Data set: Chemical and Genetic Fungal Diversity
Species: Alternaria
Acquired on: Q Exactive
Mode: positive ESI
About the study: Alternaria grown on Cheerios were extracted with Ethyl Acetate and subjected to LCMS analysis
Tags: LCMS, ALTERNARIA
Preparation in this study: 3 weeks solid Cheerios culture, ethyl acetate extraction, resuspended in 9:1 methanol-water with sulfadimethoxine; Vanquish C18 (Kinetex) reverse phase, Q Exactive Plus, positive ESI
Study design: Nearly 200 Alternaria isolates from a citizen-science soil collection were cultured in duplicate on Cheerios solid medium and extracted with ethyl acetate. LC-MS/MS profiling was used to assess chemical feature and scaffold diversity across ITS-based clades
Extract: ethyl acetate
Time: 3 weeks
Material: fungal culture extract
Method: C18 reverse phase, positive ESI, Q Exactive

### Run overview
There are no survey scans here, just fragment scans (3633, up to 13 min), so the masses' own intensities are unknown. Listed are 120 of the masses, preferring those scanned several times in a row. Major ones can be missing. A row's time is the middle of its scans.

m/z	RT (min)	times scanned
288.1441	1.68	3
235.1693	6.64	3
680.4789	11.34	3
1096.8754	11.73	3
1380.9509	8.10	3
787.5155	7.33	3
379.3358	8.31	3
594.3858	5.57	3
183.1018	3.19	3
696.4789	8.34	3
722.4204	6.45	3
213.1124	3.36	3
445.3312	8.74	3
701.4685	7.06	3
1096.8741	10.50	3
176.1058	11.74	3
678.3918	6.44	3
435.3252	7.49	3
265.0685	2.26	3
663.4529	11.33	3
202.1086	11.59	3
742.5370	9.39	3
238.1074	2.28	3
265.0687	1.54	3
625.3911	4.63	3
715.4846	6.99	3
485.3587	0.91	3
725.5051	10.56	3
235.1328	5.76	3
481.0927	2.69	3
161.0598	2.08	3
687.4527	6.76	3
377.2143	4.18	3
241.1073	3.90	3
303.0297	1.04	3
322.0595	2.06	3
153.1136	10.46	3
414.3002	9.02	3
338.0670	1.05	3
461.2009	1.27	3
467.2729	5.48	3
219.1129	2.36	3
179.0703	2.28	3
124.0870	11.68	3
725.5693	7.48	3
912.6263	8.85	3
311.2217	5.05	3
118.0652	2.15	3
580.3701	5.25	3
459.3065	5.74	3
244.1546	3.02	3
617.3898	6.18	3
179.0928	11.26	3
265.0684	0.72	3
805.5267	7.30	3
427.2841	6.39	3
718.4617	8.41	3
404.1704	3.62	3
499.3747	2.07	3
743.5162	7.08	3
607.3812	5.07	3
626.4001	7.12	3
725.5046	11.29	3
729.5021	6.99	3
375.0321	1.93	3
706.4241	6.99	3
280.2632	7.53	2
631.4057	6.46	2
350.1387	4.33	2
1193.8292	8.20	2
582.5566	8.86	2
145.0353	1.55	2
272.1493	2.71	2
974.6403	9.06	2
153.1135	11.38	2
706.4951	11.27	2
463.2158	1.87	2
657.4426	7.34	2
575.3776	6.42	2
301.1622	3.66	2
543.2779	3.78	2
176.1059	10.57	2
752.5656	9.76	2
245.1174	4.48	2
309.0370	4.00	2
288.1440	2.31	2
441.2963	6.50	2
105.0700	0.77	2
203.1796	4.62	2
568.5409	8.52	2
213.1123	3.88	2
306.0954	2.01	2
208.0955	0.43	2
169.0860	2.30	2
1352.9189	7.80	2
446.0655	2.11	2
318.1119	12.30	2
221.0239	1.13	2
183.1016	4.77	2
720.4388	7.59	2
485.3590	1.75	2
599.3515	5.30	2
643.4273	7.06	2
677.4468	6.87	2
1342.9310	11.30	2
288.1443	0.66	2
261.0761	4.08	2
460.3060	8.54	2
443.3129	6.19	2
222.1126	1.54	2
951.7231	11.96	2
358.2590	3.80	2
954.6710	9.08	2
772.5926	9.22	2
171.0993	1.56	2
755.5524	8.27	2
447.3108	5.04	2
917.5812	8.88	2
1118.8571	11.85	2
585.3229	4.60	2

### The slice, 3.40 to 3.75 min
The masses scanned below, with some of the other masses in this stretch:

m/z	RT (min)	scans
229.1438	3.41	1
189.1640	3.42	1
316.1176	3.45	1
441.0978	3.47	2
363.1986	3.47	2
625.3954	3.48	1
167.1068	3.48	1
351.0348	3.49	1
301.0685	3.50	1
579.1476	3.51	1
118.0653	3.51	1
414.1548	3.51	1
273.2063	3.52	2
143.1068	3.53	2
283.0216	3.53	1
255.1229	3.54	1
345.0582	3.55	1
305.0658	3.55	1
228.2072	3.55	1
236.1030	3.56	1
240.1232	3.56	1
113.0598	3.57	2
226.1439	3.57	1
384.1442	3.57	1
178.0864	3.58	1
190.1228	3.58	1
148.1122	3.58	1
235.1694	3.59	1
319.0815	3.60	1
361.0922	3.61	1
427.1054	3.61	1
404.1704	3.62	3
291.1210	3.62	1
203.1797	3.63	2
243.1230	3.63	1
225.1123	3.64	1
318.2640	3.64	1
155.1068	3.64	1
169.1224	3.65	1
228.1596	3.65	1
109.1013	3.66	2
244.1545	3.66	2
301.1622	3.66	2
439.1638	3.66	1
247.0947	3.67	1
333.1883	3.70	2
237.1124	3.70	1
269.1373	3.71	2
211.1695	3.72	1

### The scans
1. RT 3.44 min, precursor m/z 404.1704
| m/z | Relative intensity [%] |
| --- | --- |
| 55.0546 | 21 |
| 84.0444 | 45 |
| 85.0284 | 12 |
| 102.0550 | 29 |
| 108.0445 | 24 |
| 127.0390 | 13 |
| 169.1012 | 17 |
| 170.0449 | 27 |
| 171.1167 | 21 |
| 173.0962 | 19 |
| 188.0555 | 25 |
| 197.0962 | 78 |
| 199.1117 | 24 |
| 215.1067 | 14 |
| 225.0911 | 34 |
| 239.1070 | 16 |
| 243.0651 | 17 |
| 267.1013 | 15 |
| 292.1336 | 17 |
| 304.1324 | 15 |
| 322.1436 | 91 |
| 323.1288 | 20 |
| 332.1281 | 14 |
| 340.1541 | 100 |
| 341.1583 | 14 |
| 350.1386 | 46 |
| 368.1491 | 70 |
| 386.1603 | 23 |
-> The ion is C21H26NO7+.
Peak assignments:
- 386.1603 C21H24NO6+
- 368.1491 C21H22NO5+
- 350.1386 C21H20NO4+
- 340.1541 C20H22NO4+
- 332.1281 C21H18NO3+
- 323.1288 C20H19O4+
- 322.1436 C20H20NO3+
- 304.1324 C20H18NO2+
- 292.1336 C19H18NO2+
- 267.1013 C17H15O3+
- 243.0651 C14H11O4+
- 239.1070 C16H15O2+
- 225.0911 C15H13O2+
- 215.1067 C14H15O2+
- 199.1117 C14H15O+
- 197.0962 C14H13O+
- 188.0555 C7H10NO5+
- 173.0962 C12H13O+
- 171.1167 C13H15+
- 170.0449 C7H8NO4+
- 169.1012 C13H13+
- 127.0390 C6H7O3+
- 108.0445 C6H6NO+
- 102.0550 C4H8NO2+
- 85.0284 C4H5O2+
- 84.0444 C4H6NO+
- 55.0546 C4H7+

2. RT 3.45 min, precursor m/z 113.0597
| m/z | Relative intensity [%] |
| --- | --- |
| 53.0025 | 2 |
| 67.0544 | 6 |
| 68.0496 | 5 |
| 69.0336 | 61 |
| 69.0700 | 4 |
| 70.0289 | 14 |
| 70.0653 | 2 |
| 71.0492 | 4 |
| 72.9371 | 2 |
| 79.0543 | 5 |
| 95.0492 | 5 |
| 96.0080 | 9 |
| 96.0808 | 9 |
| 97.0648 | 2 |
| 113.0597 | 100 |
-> The ion is C6H9O2+.
Structure candidates for C6H10O3 [M+H-H2O]+, most likely first:
- (Hydroxyethyl)methacrylate, C=C(C)C(=O)OCCO 14%
- not listed 86%
Peak assignments:
- 113.0597 C6H9O2+ precursor
- 95.0492 C6H7O+
- 71.0492 C4H7O+
- 69.0700 C5H9+
- 69.0336 C4H5O+
- 67.0544 C5H7+

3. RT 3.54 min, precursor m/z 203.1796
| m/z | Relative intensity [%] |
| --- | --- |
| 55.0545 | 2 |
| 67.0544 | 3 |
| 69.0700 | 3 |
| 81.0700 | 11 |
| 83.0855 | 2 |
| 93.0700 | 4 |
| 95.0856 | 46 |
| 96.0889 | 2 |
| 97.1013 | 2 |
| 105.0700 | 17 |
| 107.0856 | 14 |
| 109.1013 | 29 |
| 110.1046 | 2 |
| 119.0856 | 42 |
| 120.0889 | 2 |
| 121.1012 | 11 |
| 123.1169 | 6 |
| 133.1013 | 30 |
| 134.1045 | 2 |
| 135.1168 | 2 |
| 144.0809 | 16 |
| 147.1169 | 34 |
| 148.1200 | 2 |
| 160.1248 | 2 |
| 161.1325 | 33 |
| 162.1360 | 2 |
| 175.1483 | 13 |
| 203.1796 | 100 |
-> The ion is C15H23+.
Peak assignments:
- 203.1796 C15H23+ precursor
- 175.1483 C13H19+
- 161.1325 C12H17+
- 147.1169 C11H15+
- 135.1168 C10H15+
- 133.1013 C10H13+
- 123.1169 C9H15+
- 121.1012 C9H13+
- 119.0856 C9H11+
- 109.1013 C8H13+
- 107.0856 C8H11+
- 105.0700 C8H9+
- 95.0856 C7H11+
- 93.0700 C7H9+
- 83.0855 C6H11+
- 81.0700 C6H9+
- 69.0700 C5H9+
- 67.0544 C5H7+
- 55.0545 C4H7+

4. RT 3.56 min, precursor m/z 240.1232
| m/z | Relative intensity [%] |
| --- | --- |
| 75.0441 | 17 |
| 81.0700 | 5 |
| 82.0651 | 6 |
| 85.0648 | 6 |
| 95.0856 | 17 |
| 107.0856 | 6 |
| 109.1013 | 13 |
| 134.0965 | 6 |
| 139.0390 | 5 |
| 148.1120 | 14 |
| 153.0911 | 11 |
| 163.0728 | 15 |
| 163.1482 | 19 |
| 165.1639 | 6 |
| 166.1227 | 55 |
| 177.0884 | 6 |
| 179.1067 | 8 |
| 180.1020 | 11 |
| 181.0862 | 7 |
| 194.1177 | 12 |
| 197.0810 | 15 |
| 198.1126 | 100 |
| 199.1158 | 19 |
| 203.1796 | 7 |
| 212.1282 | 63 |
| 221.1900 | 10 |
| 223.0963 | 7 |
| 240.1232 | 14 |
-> The ion is C12H18NO4+.
Peak assignments:
- 240.1232 C12H18NO4+ precursor
- 223.0963 C12H15O4+
- 212.1282 C11H18NO3+
- 198.1126 C10H16NO3+
- 197.0810 C10H13O4+
- 194.1177 C11H16NO2+
- 181.0862 C10H13O3+
- 180.1020 C10H14NO2+
- 179.1067 C11H15O2+
- 166.1227 C10H16NO+
- 153.0911 C9H13O2+
- 148.1120 C10H14N+
- 139.0390 C7H7O3+
- 134.0965 C9H12N+
- 109.1013 C8H13+
- 107.0856 C8H11+
- 95.0856 C7H11+
- 85.0648 C5H9O+
- 82.0651 C5H8N+
- 81.0700 C6H9+
- 75.0441 C3H7O2+

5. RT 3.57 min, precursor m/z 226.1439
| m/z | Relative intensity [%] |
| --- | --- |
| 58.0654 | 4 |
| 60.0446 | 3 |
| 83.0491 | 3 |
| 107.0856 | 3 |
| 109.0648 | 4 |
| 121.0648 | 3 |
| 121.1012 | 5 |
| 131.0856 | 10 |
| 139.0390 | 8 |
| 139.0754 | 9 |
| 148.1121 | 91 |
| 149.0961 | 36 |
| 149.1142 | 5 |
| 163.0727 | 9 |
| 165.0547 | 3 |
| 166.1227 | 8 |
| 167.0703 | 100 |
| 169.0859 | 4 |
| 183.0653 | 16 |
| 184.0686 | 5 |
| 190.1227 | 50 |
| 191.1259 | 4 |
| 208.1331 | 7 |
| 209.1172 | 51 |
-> The ion is C12H20NO3+.
Peak assignments:
- 209.1172 C12H17O3+
- 208.1331 C12H18NO2+
- 190.1227 C12H16NO+
- 169.0859 C9H13O3+
- 167.0703 C9H11O3+
- 166.1227 C10H16NO+
- 149.0961 C10H13O+
- 148.1121 C10H14N+
- 139.0754 C8H11O2+
- 139.0390 C7H7O3+
- 131.0856 C10H11+
- 121.1012 C9H13+
- 58.0654 C3H8N+

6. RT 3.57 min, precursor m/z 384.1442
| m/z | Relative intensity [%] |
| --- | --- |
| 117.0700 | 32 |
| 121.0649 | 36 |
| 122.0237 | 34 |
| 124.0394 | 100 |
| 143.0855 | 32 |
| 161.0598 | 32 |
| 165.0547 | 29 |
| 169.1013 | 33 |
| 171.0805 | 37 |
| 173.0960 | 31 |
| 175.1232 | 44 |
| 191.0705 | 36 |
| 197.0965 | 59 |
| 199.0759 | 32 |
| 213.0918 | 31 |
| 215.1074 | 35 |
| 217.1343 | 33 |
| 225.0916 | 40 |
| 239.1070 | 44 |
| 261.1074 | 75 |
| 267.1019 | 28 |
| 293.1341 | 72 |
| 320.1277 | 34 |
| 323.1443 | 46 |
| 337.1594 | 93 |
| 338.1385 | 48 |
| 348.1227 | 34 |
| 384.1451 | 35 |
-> The ion is C21H22NO6+.
Peak assignments:
- 384.1451 C21H22NO6+ precursor
- 348.1227 C21H18NO4+
- 338.1385 C20H20NO4+
- 320.1277 C20H18NO3+
- 267.1019 C17H15O3+
- 239.1070 C16H15O2+
- 225.0916 C15H13O2+
- 215.1074 C14H15O2+
- 213.0918 C14H13O2+
- 199.0759 C13H11O2+
- 197.0965 C14H13O+
- 191.0705 C11H11O3+
- 173.0960 C12H13O+
- 171.0805 C12H11O+
- 169.1013 C13H13+
- 165.0547 C9H9O3+
- 161.0598 C10H9O2+
- 143.0855 C11H11+
- 124.0394 C6H6NO2+
- 122.0237 C6H4NO2+
- 121.0649 C8H9O+
- 117.0700 C9H9+

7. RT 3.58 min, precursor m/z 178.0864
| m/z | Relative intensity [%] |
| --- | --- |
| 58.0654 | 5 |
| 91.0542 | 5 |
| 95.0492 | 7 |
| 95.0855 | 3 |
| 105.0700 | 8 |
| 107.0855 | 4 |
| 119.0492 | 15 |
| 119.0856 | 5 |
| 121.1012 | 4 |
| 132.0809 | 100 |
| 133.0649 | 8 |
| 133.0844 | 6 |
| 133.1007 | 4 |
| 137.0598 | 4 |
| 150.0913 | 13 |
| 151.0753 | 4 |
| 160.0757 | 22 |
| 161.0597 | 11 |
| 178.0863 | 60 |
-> C10H12NO2+; most likely C10H11NO2 as [M+H]+. No structure assigned.
Peak assignments:
- 178.0863 C10H12NO2+ precursor
- 161.0597 C10H9O2+
- 160.0757 C10H10NO+
- 151.0753 C9H11O2+
- 150.0913 C9H12NO+
- 133.0649 C9H9O+
- 132.0809 C9H10N+
- 119.0856 C9H11+
- 119.0492 C8H7O+
- 105.0700 C8H9+
- 95.0492 C6H7O+
- 91.0542 C7H7+
- 58.0654 C3H8N+

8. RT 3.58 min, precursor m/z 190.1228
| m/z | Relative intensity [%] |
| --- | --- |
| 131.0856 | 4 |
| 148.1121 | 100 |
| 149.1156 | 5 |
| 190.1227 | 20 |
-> C12H16NO+; most likely C12H15NO as [M+H]+. No structure assigned.
Peak assignments:
- 190.1227 C12H16NO+ precursor
- 148.1121 C10H14N+
- 131.0856 C10H11+

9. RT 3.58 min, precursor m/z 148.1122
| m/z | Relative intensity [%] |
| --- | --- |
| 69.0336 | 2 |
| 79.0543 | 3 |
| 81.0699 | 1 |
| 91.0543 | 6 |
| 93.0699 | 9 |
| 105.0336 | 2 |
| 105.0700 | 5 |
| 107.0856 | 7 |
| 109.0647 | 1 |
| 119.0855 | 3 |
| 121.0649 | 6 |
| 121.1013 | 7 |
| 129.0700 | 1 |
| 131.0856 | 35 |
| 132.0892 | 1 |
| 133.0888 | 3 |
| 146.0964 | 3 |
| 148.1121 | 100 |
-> The ion is C10H14N+.
Peak assignments:
- 148.1121 C10H14N+ precursor
- 131.0856 C10H11+
- 121.1013 C9H13+
- 119.0855 C9H11+
- 107.0856 C8H11+
- 105.0700 C8H9+
- 93.0699 C7H9+
- 91.0543 C7H7+
- 79.0543 C6H7+

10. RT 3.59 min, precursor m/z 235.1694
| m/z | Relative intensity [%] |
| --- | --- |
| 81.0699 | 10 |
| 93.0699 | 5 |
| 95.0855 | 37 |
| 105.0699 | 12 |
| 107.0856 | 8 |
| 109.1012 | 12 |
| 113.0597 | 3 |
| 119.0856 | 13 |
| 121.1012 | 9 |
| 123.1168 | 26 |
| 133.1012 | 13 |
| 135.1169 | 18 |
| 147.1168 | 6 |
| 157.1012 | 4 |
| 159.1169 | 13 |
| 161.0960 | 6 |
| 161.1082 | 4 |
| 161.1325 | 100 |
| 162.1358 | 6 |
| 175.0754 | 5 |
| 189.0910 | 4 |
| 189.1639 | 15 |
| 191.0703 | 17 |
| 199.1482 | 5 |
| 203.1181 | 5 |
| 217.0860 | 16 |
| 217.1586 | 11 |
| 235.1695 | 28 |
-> The ion is C15H23O2+. Likely class: Prenol lipids.
Peak assignments:
- 235.1695 C15H23O2+ precursor
- 217.1586 C15H21O+
- 199.1482 C15H19+
- 189.1639 C14H21+
- 161.1325 C12H17+
- 161.0960 C11H13O+
- 159.1169 C12H15+
- 147.1168 C11H15+
- 135.1169 C10H15+
- 133.1012 C10H13+
- 123.1168 C9H15+
- 121.1012 C9H13+
- 119.0856 C9H11+
- 109.1012 C8H13+
- 107.0856 C8H11+
- 105.0699 C8H9+
- 95.0855 C7H11+
- 93.0699 C7H9+
- 81.0699 C6H9+

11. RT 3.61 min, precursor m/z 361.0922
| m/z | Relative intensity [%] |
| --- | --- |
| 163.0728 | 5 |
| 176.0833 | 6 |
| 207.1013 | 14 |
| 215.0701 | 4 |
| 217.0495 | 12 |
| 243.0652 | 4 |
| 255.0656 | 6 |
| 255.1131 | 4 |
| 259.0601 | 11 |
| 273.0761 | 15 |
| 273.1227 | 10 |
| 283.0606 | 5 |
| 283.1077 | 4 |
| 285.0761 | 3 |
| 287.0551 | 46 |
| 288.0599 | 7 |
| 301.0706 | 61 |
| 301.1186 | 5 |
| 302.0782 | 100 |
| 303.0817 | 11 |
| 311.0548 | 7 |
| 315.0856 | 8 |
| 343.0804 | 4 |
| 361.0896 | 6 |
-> C18H17O8+; most likely C18H16O8 as [M+H]+. No structure assigned.
Peak assignments:
- 361.0896 C18H17O8+ precursor
- 315.0856 C17H15O6+
- 311.0548 C17H11O6+
- 302.0782 C16H14O6+•
- 301.0706 C16H13O6+
- 287.0551 C15H11O6+
- 283.0606 C16H11O5+
- 273.0761 C15H13O5+
- 259.0601 C14H11O5+
- 255.0656 C15H11O4+
- 217.0495 C12H9O4+

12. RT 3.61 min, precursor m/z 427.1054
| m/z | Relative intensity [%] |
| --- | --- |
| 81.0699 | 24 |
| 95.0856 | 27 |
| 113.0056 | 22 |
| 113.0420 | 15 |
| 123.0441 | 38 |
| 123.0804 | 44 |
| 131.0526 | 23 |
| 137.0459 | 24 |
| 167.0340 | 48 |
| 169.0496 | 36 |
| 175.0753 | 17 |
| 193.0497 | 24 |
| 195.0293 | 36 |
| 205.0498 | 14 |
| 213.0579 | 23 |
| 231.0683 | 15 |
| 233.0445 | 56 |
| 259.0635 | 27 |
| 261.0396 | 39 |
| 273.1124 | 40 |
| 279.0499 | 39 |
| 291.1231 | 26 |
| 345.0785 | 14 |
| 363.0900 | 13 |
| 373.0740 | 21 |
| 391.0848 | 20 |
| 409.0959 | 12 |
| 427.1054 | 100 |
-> The ion is C19H23O9S+.
Peak assignments:
- 427.1054 C19H23O9S+ precursor
- 409.0959 C19H21O8S+
- 391.0848 C19H19O7S+
- 373.0740 C19H17O6S+
- 363.0900 C18H19O6S+
- 345.0785 C18H17O5S+
- 291.1231 C16H19O5+
- 279.0499 C13H11O7+
- 273.1124 C16H17O4+
- 261.0396 C13H9O6+
- 259.0635 C11H15O5S+
- 233.0445 C12H9O5+
- 231.0683 C10H15O4S+
- 213.0579 C10H13O3S+
- 205.0498 C11H9O4+
- 195.0293 C9H7O5+
- 193.0497 C10H9O4+
- 175.0753 C11H11O2+
- 169.0496 C8H9O4+
- 167.0340 C8H7O4+
- 131.0526 C6H11OS+
- 123.0804 C8H11O+
- 123.0441 C7H7O2+
- 113.0420 C6H9S+
- 113.0056 C5H5OS+
- 95.0856 C7H11+
- 81.0699 C6H9+

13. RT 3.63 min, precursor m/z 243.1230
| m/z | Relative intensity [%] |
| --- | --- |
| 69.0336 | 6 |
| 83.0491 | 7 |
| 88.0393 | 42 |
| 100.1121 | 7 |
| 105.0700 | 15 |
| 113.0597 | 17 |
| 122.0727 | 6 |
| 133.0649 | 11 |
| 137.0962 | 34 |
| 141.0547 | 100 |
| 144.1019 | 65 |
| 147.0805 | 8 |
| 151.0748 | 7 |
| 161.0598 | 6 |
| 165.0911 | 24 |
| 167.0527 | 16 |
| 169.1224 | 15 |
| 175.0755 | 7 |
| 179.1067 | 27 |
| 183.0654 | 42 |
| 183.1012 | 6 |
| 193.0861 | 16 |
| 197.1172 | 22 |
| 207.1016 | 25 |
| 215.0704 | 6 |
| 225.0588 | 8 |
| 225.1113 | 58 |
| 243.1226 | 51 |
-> C12H19O5+; most likely C12H18O5 as [M+H]+. No structure assigned.
Peak assignments:
- 243.1226 C12H19O5+ precursor
- 225.1113 C12H17O4+
- 207.1016 C12H15O3+
- 197.1172 C11H17O3+
- 193.0861 C11H13O3+
- 183.1012 C10H15O3+
- 183.0654 C9H11O4+
- 179.1067 C11H15O2+
- 175.0755 C11H11O2+
- 169.1224 C10H17O2+
- 165.0911 C10H13O2+
- 161.0598 C10H9O2+
- 151.0748 C9H11O2+
- 147.0805 C10H11O+
- 141.0547 C7H9O3+
- 137.0962 C9H13O+
- 133.0649 C9H9O+
- 113.0597 C6H9O2+
- 105.0700 C8H9+
- 83.0491 C5H7O+
- 69.0336 C4H5O+

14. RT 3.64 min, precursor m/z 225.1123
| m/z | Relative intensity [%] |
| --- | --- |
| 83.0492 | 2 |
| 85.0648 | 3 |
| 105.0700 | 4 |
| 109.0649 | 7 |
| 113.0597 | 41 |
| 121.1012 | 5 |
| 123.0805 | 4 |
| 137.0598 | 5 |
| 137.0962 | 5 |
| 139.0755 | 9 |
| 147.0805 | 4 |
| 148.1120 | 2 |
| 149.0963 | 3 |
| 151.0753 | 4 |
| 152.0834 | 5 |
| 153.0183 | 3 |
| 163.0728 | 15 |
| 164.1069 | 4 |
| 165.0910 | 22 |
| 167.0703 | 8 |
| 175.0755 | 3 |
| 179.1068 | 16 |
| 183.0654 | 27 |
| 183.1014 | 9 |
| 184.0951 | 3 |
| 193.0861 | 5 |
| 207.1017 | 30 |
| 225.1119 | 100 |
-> Comes out with scan 13, and the two masses fit one molecule, C12H18O5, as [M+H]+ there and [M+H-H2O]+ here. So this ion is probably C12H17O4+.
Peak assignments:
- 225.1119 C12H17O4+ precursor
- 207.1017 C12H15O3+
- 193.0861 C11H13O3+
- 183.1014 C10H15O3+
- 183.0654 C9H11O4+
- 179.1068 C11H15O2+
- 175.0755 C11H11O2+
- 167.0703 C9H11O3+
- 165.0910 C10H13O2+
- 153.0183 C7H5O4+
- 152.0834 C9H12O2+•
- 151.0753 C9H11O2+
- 149.0963 C10H13O+
- 147.0805 C10H11O+
- 139.0755 C8H11O2+
- 137.0962 C9H13O+
- 137.0598 C8H9O2+
- 123.0805 C8H11O+
- 121.1012 C9H13+
- 113.0597 C6H9O2+
- 109.0649 C7H9O+
- 105.0700 C8H9+
- 85.0648 C5H9O+
- 83.0492 C5H7O+

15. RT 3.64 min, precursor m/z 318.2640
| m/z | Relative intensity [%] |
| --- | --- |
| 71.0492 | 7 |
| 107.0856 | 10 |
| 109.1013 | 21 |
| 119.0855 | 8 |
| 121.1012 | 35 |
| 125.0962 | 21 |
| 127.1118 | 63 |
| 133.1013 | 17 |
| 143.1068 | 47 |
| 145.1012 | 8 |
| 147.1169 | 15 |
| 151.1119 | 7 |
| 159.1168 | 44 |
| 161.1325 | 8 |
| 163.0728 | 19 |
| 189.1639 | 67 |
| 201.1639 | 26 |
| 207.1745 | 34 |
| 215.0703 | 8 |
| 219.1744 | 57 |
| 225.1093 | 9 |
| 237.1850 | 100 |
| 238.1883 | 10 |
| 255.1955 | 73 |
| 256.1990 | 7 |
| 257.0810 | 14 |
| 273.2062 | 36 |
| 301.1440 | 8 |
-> C17H36NO4+; most likely C17H32O4 as [M+NH4]+. No structure assigned.
Peak assignments:
- 273.2062 C15H29O4+
- 255.1955 C15H27O3+
- 237.1850 C15H25O2+
- 219.1744 C15H23O+
- 207.1745 C14H23O+
- 201.1639 C15H21+
- 189.1639 C14H21+
- 161.1325 C12H17+
- 159.1168 C12H15+
- 151.1119 C10H15O+
- 147.1169 C11H15+
- 145.1012 C11H13+
- 143.1068 C8H15O2+
- 133.1013 C10H13+
- 127.1118 C8H15O+
- 125.0962 C8H13O+
- 121.1012 C9H13+
- 119.0855 C9H11+
- 109.1013 C8H13+
- 107.0856 C8H11+
- 71.0492 C4H7O+

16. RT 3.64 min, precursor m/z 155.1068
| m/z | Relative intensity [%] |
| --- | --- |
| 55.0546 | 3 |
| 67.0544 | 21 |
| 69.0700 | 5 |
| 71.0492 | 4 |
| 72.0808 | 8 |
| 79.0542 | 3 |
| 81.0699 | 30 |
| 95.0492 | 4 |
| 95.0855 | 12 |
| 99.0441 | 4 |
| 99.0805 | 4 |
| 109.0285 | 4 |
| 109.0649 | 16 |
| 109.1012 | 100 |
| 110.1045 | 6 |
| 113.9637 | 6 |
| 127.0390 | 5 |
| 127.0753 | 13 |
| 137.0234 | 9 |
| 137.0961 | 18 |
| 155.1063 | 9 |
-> C9H15O2+; most likely C9H14O2 as [M+H]+. No structure assigned.
Peak assignments:
- 155.1063 C9H15O2+ precursor
- 137.0961 C9H13O+
- 127.0753 C7H11O2+
- 109.1012 C8H13+
- 109.0649 C7H9O+
- 95.0855 C7H11+
- 95.0492 C6H7O+
- 81.0699 C6H9+
- 71.0492 C4H7O+
- 69.0700 C5H9+
- 67.0544 C5H7+

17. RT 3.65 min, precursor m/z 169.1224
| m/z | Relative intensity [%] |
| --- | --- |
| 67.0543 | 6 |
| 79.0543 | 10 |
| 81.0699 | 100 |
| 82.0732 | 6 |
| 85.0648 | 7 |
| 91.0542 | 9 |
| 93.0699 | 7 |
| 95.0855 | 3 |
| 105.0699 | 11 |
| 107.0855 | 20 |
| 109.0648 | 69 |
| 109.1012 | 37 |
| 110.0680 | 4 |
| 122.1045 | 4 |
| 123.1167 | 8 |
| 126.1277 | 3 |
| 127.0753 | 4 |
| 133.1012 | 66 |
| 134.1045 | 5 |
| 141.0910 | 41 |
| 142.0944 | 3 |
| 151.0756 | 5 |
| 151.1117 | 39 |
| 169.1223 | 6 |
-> The ion is C10H17O2+.
Peak assignments:
- 169.1223 C10H17O2+ precursor
- 151.1117 C10H15O+
- 141.0910 C8H13O2+
- 133.1012 C10H13+
- 127.0753 C7H11O2+
- 123.1167 C9H15+
- 109.1012 C8H13+
- 109.0648 C7H9O+
- 107.0855 C8H11+
- 105.0699 C8H9+
- 93.0699 C7H9+
- 91.0542 C7H7+
- 85.0648 C5H9O+
- 81.0699 C6H9+
- 79.0543 C6H7+
- 67.0543 C5H7+

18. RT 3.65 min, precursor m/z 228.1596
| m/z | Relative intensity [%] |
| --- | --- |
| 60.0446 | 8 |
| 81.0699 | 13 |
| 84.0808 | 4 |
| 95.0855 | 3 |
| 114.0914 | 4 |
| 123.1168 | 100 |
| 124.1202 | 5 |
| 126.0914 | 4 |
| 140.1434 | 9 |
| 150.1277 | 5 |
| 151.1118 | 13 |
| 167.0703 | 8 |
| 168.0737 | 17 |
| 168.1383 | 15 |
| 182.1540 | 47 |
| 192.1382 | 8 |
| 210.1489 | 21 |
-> C12H22NO3+; most likely C12H21NO3 as [M+H]+. No structure assigned.
Peak assignments:
- 210.1489 C12H20NO2+
- 192.1382 C12H18NO+
- 182.1540 C11H20NO+
- 168.1383 C10H18NO+
- 151.1118 C10H15O+
- 150.1277 C10H16N+
- 140.1434 C9H18N+
- 126.0914 C7H12NO+
- 123.1168 C9H15+
- 81.0699 C6H9+
- 60.0446 C2H6NO+

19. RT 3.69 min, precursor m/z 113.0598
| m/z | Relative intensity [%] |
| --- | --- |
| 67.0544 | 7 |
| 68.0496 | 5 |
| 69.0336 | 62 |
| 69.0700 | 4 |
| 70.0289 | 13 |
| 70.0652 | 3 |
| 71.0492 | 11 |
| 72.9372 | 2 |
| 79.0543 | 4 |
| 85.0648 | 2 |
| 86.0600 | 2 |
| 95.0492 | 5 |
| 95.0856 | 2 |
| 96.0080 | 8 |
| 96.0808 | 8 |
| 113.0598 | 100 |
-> The ion is C6H9O2+.
Structure candidates for C6H10O3 [M+H-H2O]+, most likely first:
- (Hydroxyethyl)methacrylate, C=C(C)C(=O)OCCO 14%
- not listed 86%
Peak assignments:
- 113.0598 C6H9O2+ precursor
- 95.0492 C6H7O+
- 71.0492 C4H7O+
- 69.0700 C5H9+
- 69.0336 C4H5O+
- 67.0544 C5H7+

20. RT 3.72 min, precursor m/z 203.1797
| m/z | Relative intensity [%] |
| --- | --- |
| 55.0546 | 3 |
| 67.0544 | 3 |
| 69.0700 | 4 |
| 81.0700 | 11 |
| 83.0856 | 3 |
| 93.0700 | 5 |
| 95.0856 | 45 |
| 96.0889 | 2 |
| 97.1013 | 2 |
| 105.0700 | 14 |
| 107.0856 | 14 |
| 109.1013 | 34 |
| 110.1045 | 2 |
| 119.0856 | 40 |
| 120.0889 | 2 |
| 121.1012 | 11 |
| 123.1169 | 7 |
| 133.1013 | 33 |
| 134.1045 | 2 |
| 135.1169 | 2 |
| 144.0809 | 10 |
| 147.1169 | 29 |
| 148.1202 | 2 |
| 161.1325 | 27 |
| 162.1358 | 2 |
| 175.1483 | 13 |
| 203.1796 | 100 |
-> The ion is C15H23+.
Peak assignments:
- 203.1796 C15H23+ precursor
- 175.1483 C13H19+
- 161.1325 C12H17+
- 147.1169 C11H15+
- 135.1169 C10H15+
- 133.1013 C10H13+
- 123.1169 C9H15+
- 121.1012 C9H13+
- 119.0856 C9H11+
- 109.1013 C8H13+
- 107.0856 C8H11+
- 105.0700 C8H9+
- 97.1013 C7H13+
- 95.0856 C7H11+
- 93.0700 C7H9+
- 83.0856 C6H11+
- 81.0700 C6H9+
- 69.0700 C5H9+
- 67.0544 C5H7+
- 55.0546 C4H7+

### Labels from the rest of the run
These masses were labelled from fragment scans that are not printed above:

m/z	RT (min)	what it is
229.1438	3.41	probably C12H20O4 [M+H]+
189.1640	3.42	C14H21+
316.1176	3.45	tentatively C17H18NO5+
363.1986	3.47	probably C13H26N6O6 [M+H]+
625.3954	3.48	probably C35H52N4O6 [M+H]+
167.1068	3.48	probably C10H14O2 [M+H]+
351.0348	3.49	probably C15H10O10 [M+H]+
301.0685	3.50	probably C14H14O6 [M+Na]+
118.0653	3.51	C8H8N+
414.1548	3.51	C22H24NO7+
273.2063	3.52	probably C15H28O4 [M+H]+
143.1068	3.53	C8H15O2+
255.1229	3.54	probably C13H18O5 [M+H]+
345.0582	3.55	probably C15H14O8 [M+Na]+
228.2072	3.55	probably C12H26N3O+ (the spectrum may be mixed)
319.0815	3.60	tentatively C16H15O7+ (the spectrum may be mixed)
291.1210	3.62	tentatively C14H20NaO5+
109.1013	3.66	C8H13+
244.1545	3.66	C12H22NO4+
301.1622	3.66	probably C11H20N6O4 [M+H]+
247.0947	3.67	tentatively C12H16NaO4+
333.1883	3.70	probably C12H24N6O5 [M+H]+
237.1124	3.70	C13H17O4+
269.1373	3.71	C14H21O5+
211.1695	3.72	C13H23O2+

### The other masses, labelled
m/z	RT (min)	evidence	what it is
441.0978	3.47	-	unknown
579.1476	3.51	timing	probably [2M+Na]+ of the molecule that gives 301.0685 (C14H14O6)
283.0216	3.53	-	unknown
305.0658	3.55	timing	probably [M+H-H2O]+ of the molecule that gives 345.0582 (C15H14O8)
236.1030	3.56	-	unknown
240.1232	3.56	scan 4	C12H18NO4+
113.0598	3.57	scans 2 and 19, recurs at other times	C6H9O2+ (perhaps background, or a peak's tail)
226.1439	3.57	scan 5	C12H20NO3+
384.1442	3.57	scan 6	C21H22NO6+
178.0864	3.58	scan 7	probably C10H11NO2 [M+H]+
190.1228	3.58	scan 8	probably C12H15NO [M+H]+
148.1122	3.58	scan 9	C10H14N+
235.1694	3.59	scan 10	C15H23O2+
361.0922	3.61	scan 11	probably C18H16O8 [M+H]+
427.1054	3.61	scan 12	C19H23O9S+
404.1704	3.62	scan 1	C21H26NO7+
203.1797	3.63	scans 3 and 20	C15H23+
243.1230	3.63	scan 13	probably C12H18O5 [M+H]+
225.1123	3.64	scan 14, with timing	probably [M+H-H2O]+ of the molecule that gives 243.1230 (C12H18O5)
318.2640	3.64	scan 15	probably C17H32O4 [M+NH4]+
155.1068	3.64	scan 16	probably C9H14O2 [M+H]+
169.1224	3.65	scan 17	C10H17O2+
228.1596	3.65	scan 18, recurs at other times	probably C12H21NO3 [M+H]+ (perhaps background, or a peak's tail)
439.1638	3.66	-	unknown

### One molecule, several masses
- At 3.50 min, 2 masses probably come from one molecule, C14H14O6: 301.0685 [M+Na]+ and 579.1476 [2M+Na]+.
- At 3.55 min, 2 masses probably come from one molecule, C15H14O8: 345.0582 [M+Na]+ and 305.0658 [M+H-H2O]+.
- At 3.63 min, 2 masses probably come from one molecule, C12H18O5: 243.1230 [M+H]+ and 225.1123 [M+H-H2O]+.